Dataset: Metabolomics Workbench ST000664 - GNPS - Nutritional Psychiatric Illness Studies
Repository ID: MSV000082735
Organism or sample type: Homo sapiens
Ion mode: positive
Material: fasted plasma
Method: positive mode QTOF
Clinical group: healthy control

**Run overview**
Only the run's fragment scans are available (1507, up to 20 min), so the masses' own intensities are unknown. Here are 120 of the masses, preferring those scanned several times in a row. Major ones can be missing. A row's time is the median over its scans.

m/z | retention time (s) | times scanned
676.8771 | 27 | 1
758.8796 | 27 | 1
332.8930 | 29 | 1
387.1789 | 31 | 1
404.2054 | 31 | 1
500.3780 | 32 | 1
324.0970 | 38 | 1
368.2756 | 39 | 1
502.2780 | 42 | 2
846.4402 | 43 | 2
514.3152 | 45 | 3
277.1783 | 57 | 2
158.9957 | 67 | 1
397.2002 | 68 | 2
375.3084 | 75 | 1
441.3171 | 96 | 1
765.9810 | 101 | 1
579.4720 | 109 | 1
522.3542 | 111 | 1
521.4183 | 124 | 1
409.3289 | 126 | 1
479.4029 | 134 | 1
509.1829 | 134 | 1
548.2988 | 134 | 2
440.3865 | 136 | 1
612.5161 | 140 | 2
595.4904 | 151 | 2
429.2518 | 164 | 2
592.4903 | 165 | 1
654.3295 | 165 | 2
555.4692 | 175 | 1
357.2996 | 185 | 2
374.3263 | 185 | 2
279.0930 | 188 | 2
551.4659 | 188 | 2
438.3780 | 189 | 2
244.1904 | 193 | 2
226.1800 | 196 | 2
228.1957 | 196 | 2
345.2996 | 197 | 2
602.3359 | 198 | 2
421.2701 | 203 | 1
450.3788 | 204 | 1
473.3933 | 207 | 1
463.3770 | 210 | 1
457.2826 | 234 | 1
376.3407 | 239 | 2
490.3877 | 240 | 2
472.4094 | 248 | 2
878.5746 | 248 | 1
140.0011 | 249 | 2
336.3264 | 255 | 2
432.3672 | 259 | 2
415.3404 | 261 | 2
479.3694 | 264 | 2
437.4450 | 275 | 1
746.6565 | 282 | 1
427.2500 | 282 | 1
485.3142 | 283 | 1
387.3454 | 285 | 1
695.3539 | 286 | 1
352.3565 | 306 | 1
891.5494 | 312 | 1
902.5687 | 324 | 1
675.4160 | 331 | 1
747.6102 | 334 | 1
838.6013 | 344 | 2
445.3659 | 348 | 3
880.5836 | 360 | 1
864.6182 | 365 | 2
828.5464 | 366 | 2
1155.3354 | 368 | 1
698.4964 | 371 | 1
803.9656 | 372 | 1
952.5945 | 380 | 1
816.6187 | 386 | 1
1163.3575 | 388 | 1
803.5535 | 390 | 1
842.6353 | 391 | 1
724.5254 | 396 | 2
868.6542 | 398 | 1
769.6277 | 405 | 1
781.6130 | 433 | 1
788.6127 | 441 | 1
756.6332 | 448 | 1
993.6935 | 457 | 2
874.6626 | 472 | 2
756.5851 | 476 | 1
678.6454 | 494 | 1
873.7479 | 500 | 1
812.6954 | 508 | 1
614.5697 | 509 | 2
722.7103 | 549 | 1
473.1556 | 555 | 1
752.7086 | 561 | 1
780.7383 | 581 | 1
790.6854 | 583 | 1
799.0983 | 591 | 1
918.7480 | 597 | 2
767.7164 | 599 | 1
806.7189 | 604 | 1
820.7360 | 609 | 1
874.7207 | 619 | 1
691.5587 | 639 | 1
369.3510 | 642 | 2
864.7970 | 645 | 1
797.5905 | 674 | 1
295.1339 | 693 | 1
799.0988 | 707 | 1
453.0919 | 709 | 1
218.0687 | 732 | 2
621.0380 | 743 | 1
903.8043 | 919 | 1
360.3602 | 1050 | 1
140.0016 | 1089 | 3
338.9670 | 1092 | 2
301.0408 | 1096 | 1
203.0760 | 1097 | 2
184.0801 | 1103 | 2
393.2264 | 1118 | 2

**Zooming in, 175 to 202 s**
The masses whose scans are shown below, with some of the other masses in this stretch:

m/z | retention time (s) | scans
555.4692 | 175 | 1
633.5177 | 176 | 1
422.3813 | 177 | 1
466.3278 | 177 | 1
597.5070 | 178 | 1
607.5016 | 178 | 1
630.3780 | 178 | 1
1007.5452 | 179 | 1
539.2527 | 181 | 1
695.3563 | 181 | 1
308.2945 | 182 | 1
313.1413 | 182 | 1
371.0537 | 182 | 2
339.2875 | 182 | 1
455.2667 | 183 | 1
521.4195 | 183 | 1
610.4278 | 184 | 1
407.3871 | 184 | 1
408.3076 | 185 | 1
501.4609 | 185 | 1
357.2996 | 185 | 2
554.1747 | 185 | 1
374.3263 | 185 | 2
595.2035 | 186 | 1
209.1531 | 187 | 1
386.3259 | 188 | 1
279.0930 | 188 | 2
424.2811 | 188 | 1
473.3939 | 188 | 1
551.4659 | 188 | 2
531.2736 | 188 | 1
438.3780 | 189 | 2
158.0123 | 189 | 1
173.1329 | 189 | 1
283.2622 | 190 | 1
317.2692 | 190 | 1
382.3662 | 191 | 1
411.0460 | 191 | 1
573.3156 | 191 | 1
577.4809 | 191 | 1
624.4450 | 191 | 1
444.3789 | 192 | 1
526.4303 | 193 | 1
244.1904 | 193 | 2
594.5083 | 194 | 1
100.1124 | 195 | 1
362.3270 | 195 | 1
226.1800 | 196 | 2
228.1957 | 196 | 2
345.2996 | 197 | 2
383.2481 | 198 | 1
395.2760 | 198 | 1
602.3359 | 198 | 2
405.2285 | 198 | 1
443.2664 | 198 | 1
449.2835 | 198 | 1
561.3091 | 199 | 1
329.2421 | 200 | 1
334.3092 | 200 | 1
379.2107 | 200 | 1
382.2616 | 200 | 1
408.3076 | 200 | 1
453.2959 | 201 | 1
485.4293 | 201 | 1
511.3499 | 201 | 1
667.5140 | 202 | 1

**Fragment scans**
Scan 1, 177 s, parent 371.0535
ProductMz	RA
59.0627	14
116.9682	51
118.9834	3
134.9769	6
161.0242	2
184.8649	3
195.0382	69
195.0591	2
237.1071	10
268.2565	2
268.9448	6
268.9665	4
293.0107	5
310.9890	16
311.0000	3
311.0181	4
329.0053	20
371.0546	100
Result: Likely metal adduct ion. Confidence 0.78.

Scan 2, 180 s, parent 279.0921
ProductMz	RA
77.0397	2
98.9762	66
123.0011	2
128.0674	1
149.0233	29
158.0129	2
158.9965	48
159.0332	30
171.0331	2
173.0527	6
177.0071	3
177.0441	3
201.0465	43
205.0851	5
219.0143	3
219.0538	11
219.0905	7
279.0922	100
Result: Composition C18H16OP+; not identified further. Some main peaks are unassigned, so the spectrum may be mixed.

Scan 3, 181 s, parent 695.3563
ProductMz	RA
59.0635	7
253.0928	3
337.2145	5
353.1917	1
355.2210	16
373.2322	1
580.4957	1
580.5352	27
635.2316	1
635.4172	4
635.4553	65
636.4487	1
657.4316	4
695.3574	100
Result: Tentative composition C35H57N2O8P2+. This ion alone may not settle the call.

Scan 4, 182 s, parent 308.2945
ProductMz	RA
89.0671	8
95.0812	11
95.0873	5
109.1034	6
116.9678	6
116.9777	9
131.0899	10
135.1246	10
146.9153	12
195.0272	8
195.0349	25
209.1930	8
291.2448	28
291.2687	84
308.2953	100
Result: Tentative composition C20H38NO+. A better scan would help confirm this.

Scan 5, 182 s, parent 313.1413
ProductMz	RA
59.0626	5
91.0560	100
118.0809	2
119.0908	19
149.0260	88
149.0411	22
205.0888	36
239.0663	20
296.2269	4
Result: Composition C19H21O4+; not identified further. A better scan would help confirm this. Some main peaks are unassigned, so the spectrum may be mixed.

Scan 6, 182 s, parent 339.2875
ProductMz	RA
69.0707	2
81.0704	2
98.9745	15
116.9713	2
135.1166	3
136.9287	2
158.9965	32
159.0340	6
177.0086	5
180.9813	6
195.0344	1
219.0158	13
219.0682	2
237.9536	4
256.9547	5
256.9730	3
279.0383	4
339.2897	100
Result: Tentative composition C21H39O3+. A better scan would help confirm this.

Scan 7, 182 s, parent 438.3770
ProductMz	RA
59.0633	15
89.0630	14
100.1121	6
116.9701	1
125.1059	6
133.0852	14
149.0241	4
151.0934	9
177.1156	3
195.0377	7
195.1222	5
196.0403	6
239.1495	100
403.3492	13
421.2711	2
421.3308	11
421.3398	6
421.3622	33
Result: C23H52NO6+; most likely C23H48O6 as [M+NH4]+. No structure assigned. Confidence 0.89.
Chance of each structure for C23H48O6 [M+NH4]+:
- 7% 2-[2-[2-[2-(2-tridecoxyethoxy)ethoxy]ethoxy]ethoxy]ethanol, CCCCCCCCCCCCCOCCOCCOCCOCCOCCO
- 3% CCCCCCCCCCCC(C)OCCOCCOCCOCCOCCO (in silico)
- 90% other
Fragment ions:
- 195.1222 C8H19O5+
- 239.1495 C10H23O6+

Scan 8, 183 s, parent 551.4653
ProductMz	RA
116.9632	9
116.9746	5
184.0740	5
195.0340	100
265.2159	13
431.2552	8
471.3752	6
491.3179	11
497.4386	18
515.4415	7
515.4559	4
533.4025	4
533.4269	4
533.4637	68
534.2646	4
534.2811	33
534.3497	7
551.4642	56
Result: Tentative composition C34H63O5+. This ion alone may not settle the call. Some main peaks are unassigned, so the spectrum may be mixed.

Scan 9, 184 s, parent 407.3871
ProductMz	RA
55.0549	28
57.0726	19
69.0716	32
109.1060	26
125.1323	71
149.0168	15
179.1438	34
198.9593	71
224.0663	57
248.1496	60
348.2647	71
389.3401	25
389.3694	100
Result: Small ions: 125.1323 C9H17+, 55.0549 C4H7+. No formula scored well. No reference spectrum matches.

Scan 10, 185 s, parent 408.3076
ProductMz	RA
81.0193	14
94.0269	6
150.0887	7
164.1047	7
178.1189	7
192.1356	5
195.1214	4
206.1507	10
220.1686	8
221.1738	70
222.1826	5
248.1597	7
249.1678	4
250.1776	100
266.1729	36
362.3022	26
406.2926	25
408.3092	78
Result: Composition C24H42NO4+; not identified further. A better scan would help confirm this.

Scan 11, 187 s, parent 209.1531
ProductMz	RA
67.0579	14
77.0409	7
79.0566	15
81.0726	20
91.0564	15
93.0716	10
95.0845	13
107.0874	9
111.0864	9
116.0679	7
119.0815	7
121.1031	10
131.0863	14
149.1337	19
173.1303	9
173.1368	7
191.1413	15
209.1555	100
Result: Composition C13H21O2+; not identified further. A better scan would help confirm this.

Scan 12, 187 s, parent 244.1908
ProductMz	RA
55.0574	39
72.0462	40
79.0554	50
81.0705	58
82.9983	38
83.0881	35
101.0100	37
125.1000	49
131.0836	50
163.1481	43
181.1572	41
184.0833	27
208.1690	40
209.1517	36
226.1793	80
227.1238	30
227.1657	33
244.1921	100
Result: Composition C13H26NO3+; not identified further.

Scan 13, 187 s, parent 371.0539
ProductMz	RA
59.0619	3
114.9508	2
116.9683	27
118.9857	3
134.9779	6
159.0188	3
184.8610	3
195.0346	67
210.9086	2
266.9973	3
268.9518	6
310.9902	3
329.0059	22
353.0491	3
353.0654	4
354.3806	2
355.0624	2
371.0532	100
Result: Likely metal adduct ion. A better scan would help confirm this. Confidence 0.74.

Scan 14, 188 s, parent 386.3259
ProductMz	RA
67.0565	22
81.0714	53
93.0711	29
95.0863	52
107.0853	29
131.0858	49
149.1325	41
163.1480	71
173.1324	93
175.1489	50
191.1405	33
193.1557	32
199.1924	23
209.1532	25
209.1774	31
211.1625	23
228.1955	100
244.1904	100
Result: Tentative composition C22H44NO4+. This ion alone may not settle the call. Confidence 0.61.
Fragment ions:
- 93.0711 C7H9+
- 95.0863 C7H11+
- 107.0853 C8H11+
- 131.0858 C10H11+
- 149.1325 C11H17+
- 163.1480 C12H19+
- 173.1324 C13H17+
- 175.1489 C13H19+
- 209.1532 C13H21O2+
- 228.1955 C13H26NO2+
- 244.1904 C13H26NO3+

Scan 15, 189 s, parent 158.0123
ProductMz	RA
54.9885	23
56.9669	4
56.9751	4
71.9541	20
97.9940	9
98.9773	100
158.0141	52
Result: Likely inorganic or metal-containing ion. Confidence 0.80.

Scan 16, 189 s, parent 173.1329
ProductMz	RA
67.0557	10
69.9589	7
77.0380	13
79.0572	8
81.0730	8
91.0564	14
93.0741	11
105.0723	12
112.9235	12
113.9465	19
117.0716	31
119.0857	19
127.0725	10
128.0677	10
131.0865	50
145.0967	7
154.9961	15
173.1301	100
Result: Losses from the precursor: C3H6 to 131.0865, C4H8 to 117.0716, C5H8 to 105.0723. Small ions: 131.0865 C10H11+, 119.0857 C9H11+, 67.0557 C5H7+. No formula scored well. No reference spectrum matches.

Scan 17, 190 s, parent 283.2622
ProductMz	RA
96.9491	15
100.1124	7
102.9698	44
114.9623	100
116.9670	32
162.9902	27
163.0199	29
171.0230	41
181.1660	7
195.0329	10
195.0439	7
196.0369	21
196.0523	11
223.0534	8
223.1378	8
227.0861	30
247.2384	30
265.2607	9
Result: Tentative composition C18H35O2+. A better scan would help confirm this. Some main peaks are unassigned, so the spectrum may be mixed.

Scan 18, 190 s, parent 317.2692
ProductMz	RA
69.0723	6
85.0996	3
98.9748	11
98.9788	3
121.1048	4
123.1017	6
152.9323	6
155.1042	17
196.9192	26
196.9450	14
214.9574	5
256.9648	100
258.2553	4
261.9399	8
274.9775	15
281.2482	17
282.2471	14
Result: C18H37O4+; most likely C18H36O4 as [M+H]+. No structure assigned. Some main peaks are unassigned, so the spectrum may be mixed.

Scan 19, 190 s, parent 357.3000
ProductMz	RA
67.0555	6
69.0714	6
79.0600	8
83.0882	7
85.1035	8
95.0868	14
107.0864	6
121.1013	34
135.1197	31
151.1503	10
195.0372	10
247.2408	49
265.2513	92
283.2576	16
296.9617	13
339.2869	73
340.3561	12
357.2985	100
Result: Lipid MG 18:1 (C21H40O4, [M+H]+); chains and positions are not fixed. Confidence 0.94.
Fragment ions:
- 67.0555 C5H7+
- 95.0868 C7H11+
- 107.0864 C8H11+
- 121.1013 C9H13+
- 247.2408 C18H31+
- 265.2513 C18H33O+ (C3H8O3 lost)
- 339.2869 C21H39O3+ (H2O lost)
- 357.2985 C21H41O4+ (precursor)

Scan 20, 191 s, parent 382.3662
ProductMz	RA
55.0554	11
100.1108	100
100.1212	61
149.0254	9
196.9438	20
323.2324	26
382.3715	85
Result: Tentative composition C24H48NO2+. Confidence 0.72.
Chance of each structure for C24H47NO2 [M+H]+:
- 9% N-(6-hydroxyhexyl)octadec-9-enamide, CCCCCCCCC=CCCCCCCCC(=O)NCCCCCCO
- 91% other
Fragment ions:
- 55.0554 C4H7+
- 100.1108 C6H14N+
- 382.3715 C24H48NO2+ (precursor)

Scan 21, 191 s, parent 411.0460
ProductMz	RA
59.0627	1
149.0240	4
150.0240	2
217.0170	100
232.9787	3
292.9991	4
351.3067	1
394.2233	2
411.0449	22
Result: Formula candidates: C16H15N2O9S+ 0.19. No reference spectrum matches.

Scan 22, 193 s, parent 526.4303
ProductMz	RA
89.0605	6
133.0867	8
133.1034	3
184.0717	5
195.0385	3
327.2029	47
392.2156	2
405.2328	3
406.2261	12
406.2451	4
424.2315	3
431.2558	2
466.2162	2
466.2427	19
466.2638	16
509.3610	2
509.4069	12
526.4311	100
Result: C27H60NO8+; most likely C27H56O8 as [M+NH4]+. No structure assigned. A better scan would help confirm this. Confidence 0.88.
Chance of each structure for C27H56O8 [M+NH4]+:
- 7% CCCCCCCCCCCCCOCCOCCOCCOCCOCCOCCOCCO
- 5% CCCCCCCCCCCC(C)OCCOCCOCCOCCOCCOCCOCCO (in silico)
- 88% other
Fragment ions:
- 327.2029 C14H31O8+
- 509.4069 C27H57O8+ (NH3 lost)
- 526.4311 C27H60NO8+ (precursor)

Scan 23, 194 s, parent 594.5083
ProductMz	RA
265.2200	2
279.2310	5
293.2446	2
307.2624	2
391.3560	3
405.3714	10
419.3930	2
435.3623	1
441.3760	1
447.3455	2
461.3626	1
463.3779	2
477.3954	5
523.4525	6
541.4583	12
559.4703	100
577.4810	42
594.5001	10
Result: C36H68NO5+; most likely C36H64O5 as [M+NH4]+. No structure assigned. Confidence 0.88.
Fragment ions:
- 279.2310 C18H31O2+
- 405.3714 C27H49O2+
- 477.3954 C30H53O4+
- 523.4525 C36H59O2+
- 541.4583 C36H61O3+ (2 H2O + NH3 lost)
- 559.4703 C36H63O4+ (H2O + NH3 lost)
- 577.4810 C36H65O5+ (NH3 lost)

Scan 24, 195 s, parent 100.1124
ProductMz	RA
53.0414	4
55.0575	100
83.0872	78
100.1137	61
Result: Composition C6H14N+; not identified further.

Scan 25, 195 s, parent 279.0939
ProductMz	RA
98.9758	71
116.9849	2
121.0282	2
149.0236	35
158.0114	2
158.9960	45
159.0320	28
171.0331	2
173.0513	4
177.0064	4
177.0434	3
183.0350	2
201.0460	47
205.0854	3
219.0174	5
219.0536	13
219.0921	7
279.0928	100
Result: Composition C18H16OP+; not identified further. Some main peaks are unassigned, so the spectrum may be mixed.

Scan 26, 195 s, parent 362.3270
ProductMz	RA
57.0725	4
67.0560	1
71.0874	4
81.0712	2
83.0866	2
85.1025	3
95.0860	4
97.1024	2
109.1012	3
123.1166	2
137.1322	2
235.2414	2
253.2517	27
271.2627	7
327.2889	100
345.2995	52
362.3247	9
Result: Probably MG 17:0, C20H40O4, as [M+NH4]+. Confidence 0.83.
Fragment ions:
- 95.0860 C7H11+
- 253.2517 C17H33O+
- 271.2627 C17H35O2+ (C3H9NO2 lost)
- 327.2889 C20H39O3+ (H2O + NH3 lost)
- 345.2995 C20H41O4+ (NH3 lost)
- 362.3247 C20H44NO4+ (precursor)

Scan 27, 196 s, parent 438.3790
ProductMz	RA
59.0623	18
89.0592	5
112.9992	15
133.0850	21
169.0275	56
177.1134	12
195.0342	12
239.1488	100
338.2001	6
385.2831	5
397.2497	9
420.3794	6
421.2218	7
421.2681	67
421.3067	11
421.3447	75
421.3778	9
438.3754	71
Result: Composition C23H52NO6+; not identified further. A better scan would help confirm this.

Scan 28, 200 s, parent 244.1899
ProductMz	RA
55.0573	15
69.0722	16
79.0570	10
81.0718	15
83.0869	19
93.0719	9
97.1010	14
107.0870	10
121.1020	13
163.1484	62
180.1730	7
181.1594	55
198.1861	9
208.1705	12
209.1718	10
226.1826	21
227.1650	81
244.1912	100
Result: Composition C13H26NO3+; not identified further. Confidence 1.00. Likely class: Fatty Acyls.
Fragment ions:
- 83.0869 C6H11+
- 97.1010 C7H13+
- 107.0870 C8H11+
- 121.1020 C9H13+
- 163.1484 C12H19+
- 181.1594 C12H21O+ (CH5NO2 lost)
- 198.1861 C12H24NO+ (CH2O2 lost)
- 208.1705 C13H22NO+ (2 H2O lost)
- 227.1650 C13H23O3+ (NH3 lost)
- 244.1912 C13H26NO3+ (precursor)

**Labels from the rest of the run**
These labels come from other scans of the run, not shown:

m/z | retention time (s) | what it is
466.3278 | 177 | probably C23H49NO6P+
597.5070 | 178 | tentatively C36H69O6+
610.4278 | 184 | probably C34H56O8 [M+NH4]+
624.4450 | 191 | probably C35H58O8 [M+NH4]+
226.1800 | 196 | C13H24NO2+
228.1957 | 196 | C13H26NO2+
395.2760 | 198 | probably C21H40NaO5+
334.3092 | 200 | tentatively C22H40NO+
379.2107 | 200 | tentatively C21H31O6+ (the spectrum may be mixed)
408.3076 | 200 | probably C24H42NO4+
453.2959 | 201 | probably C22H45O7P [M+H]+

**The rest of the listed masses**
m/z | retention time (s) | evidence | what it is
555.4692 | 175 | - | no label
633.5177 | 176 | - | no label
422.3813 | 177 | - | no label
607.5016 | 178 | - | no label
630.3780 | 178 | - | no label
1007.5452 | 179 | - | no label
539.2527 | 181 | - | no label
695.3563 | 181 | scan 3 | tentatively C35H57N2O8P2+
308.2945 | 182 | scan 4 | tentatively C20H38NO+
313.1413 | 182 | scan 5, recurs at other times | probably C19H21O4+ (the spectrum may be mixed) (perhaps background, or a peak's tail)
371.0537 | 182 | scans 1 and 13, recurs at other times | probably a metal adduct ion (perhaps background, or a peak's tail)
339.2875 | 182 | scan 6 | tentatively C21H39O3+
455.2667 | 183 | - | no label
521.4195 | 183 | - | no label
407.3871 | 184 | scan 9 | no label
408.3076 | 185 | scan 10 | probably C24H42NO4+
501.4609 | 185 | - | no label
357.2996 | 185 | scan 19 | MG 18:1, C21H40O4 [M+H]+
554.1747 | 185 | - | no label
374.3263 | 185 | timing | probably [M+NH4]+ of the molecule that gives 357.2996 (MG 18:1)
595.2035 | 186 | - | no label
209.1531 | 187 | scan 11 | probably C13H21O2+
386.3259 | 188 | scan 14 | tentatively C22H44NO4+
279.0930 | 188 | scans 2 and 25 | probably C18H16OP+ (the spectrum may be mixed)
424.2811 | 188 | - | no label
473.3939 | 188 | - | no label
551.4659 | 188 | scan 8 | tentatively C34H63O5+ (the spectrum may be mixed)
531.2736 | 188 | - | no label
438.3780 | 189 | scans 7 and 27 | probably C23H48O6 [M+NH4]+
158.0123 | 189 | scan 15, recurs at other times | probably an inorganic or metal-containing ion (perhaps background, or a peak's tail)
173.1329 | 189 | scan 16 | no label
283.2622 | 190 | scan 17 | tentatively C18H35O2+ (the spectrum may be mixed)
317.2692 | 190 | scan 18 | probably C18H36O4 [M+H]+ (the spectrum may be mixed)
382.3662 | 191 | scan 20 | tentatively C24H48NO2+
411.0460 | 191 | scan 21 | no label
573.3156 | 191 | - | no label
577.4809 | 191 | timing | probably [M+H]+ of the molecule that gives 594.5083 (C36H64O5)
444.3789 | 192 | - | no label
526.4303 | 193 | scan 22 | probably C27H56O8 [M+NH4]+
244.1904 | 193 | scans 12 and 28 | probably C13H26NO3+
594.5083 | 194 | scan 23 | probably C36H64O5 [M+NH4]+
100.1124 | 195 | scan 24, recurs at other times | probably C6H14N+ (perhaps background, or a peak's tail)
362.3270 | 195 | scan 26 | likely MG 17:0, C20H40O4 [M+NH4]+
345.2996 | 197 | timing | probably [M+H]+ of the molecule that gives 362.3270 (likely MG 17:0)
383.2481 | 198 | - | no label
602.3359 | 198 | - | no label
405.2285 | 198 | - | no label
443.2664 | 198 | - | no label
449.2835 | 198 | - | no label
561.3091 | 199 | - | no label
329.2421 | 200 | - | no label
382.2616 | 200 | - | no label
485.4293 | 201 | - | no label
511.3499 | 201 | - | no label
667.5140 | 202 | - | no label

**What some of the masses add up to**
- At 185 s, 2 masses probably come from one molecule, MG 18:1 (C21H40O4): 357.2996 [M+H]+ and 374.3263 [M+NH4]+.
- At 194 s, 2 masses probably come from one molecule, C36H64O5: 594.5083 [M+NH4]+ and 577.4809 [M+H]+.
- At 195 s, 2 masses probably come from one molecule, likely MG 17:0 (C20H40O4): 362.3270 [M+NH4]+ and 345.2996 [M+H]+.